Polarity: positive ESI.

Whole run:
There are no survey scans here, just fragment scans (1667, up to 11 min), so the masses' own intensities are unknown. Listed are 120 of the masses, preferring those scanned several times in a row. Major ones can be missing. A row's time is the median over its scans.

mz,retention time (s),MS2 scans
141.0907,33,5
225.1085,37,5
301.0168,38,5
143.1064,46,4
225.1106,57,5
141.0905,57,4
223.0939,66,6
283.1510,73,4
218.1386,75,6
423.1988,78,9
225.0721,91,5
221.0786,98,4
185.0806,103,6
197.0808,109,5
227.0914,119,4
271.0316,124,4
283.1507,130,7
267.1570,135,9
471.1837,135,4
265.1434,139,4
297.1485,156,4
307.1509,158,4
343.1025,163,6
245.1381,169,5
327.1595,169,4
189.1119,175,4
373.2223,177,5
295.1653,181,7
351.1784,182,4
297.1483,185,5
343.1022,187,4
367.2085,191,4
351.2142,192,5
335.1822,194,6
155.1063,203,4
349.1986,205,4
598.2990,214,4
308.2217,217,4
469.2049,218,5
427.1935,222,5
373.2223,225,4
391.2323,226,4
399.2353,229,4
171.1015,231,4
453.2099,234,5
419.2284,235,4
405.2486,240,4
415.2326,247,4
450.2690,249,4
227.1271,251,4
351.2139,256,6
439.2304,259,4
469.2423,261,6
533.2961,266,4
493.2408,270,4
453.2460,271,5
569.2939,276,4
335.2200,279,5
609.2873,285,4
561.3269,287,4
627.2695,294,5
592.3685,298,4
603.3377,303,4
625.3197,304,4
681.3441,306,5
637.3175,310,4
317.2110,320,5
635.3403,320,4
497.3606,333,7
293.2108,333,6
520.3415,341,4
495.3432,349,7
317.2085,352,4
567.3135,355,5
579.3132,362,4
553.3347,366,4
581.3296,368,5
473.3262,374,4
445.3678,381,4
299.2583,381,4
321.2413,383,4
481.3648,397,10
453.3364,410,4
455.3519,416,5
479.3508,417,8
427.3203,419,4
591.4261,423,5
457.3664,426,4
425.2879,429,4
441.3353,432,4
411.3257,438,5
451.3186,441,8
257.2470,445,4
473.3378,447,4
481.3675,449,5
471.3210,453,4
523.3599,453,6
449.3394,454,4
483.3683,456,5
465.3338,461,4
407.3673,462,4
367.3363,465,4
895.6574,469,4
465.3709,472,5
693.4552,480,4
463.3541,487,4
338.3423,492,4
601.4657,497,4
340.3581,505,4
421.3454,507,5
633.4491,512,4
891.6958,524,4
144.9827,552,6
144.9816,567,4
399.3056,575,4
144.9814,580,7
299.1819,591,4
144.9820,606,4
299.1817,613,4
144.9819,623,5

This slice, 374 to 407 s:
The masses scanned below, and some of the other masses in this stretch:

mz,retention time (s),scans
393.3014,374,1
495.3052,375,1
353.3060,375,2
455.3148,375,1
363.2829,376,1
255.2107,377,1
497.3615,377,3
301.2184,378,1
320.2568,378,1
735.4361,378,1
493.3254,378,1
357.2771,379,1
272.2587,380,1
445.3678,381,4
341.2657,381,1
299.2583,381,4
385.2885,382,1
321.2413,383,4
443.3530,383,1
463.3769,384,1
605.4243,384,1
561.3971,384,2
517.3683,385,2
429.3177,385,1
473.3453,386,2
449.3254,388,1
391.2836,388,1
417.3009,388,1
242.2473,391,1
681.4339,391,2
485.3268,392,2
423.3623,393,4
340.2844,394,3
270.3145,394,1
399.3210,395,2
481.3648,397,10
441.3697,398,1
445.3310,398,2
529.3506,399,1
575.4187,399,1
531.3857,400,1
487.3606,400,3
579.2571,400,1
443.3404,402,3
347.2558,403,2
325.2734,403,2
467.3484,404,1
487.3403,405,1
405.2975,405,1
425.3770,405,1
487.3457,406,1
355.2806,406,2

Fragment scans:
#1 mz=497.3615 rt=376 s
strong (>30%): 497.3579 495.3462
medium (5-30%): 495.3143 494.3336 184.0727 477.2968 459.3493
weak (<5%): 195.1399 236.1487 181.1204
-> No annotation.

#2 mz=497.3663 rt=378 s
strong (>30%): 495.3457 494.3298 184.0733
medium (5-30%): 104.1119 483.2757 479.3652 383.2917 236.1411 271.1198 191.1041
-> Unknown.

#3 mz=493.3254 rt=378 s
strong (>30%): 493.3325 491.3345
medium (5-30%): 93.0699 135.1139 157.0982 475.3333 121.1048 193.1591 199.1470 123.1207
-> Small ions: 93.0699 C7H9+.

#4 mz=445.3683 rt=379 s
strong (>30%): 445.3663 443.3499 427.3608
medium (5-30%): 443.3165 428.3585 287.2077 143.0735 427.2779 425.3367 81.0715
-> Tentative composition C29H49O3+.

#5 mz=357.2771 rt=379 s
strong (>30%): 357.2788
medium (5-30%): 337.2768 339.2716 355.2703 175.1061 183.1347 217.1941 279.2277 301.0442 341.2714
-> Unassigned.

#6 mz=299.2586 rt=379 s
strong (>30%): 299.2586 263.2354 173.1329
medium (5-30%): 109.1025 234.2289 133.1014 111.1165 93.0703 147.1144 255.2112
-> The ion is C18H35O3+.

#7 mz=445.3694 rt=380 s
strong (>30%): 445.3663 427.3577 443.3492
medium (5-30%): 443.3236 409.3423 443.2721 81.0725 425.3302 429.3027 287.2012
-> The ion is C29H49O3+. This scan alone may not settle the call.

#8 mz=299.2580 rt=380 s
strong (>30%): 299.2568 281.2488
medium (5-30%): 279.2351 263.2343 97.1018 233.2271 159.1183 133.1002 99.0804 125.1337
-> The ion is C18H35O3+.

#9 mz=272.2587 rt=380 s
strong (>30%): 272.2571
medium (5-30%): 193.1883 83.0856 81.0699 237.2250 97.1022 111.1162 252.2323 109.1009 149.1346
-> Tentative composition C16H34NO2+.

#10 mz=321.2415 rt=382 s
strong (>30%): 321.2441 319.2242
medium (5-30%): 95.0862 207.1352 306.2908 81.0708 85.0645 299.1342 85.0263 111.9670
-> Small ions: 85.0645 C5H9O+.

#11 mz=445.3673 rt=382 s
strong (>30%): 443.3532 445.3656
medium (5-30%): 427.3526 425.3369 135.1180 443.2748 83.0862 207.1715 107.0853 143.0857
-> The ion is C29H49O3+.

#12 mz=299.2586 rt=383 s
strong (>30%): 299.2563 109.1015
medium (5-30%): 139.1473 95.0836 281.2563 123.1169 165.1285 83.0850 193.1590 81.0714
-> The ion is C18H35O3+.

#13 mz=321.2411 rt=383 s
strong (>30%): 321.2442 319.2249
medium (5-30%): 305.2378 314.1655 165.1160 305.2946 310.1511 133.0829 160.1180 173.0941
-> Unassigned.

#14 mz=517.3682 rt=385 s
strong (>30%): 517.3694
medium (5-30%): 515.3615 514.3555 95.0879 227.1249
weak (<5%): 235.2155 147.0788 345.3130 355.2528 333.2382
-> Tentative composition C26H54NaO8+. This scan alone may not settle the call.

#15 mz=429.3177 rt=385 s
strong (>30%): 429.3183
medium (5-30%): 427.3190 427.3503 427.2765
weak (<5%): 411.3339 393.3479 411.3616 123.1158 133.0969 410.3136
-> Tentative composition C22H46NaO6+. This scan alone may not settle the call.

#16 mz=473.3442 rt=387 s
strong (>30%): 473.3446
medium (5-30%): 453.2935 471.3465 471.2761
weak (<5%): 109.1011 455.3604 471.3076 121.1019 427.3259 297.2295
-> Tentative composition C24H50NaO7+. This scan alone may not settle the call.

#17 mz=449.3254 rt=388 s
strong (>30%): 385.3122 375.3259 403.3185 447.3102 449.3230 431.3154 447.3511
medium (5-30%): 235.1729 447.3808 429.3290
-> Tentative composition C27H45O5+.

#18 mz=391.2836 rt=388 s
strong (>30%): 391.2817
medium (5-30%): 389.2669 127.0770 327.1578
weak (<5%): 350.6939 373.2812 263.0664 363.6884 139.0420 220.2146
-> Tentative composition C24H39O4+.

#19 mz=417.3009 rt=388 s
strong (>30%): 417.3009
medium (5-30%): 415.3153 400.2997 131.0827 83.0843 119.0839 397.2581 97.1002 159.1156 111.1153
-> Unassigned.

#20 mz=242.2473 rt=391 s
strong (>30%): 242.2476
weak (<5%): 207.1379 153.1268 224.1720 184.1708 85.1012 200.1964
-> Tentative composition C15H32NO+. This scan alone may not settle the call.

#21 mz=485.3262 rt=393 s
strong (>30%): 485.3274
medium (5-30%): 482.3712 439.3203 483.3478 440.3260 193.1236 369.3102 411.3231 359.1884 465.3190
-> Ion C30H45O5+, likely [M+H]+ of C30H44O5; structure open.

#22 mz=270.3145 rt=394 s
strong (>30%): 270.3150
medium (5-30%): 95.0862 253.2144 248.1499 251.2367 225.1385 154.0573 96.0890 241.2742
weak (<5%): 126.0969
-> Tentative composition C18H40N+. This scan alone may not settle the call.

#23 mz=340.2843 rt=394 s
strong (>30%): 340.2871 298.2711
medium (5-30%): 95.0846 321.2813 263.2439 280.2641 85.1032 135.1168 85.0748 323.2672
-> Small ions: 135.1168 C10H15+, 95.0846 C7H11+.

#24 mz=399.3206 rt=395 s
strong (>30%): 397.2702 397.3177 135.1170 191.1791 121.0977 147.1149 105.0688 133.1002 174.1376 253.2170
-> Small ions: 135.1170 C10H15+, 133.1002 C10H13+.

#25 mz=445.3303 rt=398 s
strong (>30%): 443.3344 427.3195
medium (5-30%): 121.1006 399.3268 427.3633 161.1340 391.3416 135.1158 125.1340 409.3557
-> Tentative composition C28H45O4+.

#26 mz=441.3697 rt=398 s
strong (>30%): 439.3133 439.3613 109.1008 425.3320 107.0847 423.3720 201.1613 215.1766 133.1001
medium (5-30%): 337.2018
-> Small ions: 109.1008 C8H13+, 107.0847 C8H11+.

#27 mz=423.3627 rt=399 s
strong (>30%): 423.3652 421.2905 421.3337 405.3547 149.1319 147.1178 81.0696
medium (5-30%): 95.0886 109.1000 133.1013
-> Small ions: 149.1319 C11H17+, 133.1013 C10H13+, 81.0696 C6H9+.

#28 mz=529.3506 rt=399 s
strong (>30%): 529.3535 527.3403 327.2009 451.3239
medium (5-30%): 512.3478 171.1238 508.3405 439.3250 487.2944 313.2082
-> Tentative composition C32H49O6+. This scan alone may not settle the call.

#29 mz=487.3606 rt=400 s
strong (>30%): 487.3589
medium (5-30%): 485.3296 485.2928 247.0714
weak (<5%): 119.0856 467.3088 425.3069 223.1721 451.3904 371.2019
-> Tentative composition C25H52NaO7+. This scan alone may not settle the call.

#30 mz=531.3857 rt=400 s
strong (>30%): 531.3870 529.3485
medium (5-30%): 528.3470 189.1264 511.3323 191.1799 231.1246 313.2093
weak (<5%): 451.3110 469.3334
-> Tentative composition C27H56NaO8+. This scan alone may not settle the call.

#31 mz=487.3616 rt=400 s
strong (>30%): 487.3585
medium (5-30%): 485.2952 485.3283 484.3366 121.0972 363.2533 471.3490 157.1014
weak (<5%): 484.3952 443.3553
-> Tentative composition C25H52NaO7+. This scan alone may not settle the call.

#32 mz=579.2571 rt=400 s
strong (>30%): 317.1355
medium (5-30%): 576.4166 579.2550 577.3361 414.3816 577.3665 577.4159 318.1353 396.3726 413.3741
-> No annotation.

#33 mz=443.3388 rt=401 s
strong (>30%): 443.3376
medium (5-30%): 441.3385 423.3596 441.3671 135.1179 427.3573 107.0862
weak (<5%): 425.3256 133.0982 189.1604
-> Unassigned.

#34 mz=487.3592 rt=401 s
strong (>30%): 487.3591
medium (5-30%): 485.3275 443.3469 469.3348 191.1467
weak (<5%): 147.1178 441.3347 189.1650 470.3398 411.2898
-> Tentative composition C25H52NaO7+. This scan alone may not settle the call.

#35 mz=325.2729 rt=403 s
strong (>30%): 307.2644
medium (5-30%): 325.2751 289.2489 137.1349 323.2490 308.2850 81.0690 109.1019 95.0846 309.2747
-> The ion is C20H37O3+.

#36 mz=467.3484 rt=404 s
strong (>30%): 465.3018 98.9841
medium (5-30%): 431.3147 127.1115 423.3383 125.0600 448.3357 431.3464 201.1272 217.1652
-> Small ions: 127.1115 C8H15O+, 125.0600 C7H9O2+.

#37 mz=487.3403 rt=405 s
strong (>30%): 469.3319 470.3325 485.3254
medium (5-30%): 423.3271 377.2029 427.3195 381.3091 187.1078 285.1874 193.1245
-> Tentative composition C30H47O5+.
Candidates for C30H46O5 [M+H]+, with the chance of each:
  Quillaic acid, CC1(C)CCC2(C(=O)O)C(O)CC3(C)C(=CCC4C5(C)CCC(O)C(C)(C=O)C5CCC43C)C2C1: 15%
  actinidic acid, C=C1CCC2(C(=O)O)CCC3(C)C(=CCC4C5(C)CC(O)C(O)C(C)(CO)C5CCC43C)C2C1C: 6%
  other: 79%
Peaks:
  469.3319: C30H45O4+ (loss of H2O)
  427.3195: C28H43O3+ (loss of C2H4O2)

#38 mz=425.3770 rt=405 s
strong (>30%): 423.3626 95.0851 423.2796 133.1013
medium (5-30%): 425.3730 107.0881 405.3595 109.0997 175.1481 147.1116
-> Tentative composition C30H49O+.

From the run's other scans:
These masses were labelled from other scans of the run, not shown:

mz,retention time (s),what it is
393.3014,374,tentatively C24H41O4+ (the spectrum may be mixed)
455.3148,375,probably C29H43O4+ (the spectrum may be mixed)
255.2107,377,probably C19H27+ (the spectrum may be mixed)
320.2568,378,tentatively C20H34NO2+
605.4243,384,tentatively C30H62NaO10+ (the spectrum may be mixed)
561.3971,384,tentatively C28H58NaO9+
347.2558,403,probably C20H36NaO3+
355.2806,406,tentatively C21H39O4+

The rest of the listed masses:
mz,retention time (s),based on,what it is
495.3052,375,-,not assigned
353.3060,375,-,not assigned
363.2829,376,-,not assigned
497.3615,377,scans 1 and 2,not assigned
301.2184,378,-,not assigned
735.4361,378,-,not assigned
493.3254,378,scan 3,not assigned
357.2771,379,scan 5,not assigned
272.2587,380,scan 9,tentatively C16H34NO2+
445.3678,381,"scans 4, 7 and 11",tentatively C29H49O3+
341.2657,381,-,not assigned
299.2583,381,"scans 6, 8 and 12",probably C18H35O3+
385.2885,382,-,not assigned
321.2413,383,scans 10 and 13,not assigned
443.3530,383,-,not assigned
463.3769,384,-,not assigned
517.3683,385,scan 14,tentatively C26H54NaO8+
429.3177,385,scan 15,tentatively C22H46NaO6+
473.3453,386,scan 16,tentatively C24H50NaO7+
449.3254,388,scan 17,tentatively C27H45O5+
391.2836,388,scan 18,tentatively C24H39O4+
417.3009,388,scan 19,not assigned
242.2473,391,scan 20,tentatively C15H32NO+
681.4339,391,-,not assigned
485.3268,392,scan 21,probably C30H44O5 [M+H]+
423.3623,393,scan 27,not assigned
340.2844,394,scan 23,not assigned
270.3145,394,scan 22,tentatively C18H40N+
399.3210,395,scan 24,not assigned
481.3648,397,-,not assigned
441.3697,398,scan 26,not assigned
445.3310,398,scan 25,tentatively C28H45O4+
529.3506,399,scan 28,tentatively C32H49O6+
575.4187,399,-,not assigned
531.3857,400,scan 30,tentatively C27H56NaO8+
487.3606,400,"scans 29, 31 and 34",tentatively C25H52NaO7+
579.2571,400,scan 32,not assigned
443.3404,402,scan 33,not assigned
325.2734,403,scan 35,probably C20H37O3+
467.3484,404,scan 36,not assigned
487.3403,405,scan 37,tentatively C30H47O5+
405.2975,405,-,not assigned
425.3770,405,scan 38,tentatively C30H49O+
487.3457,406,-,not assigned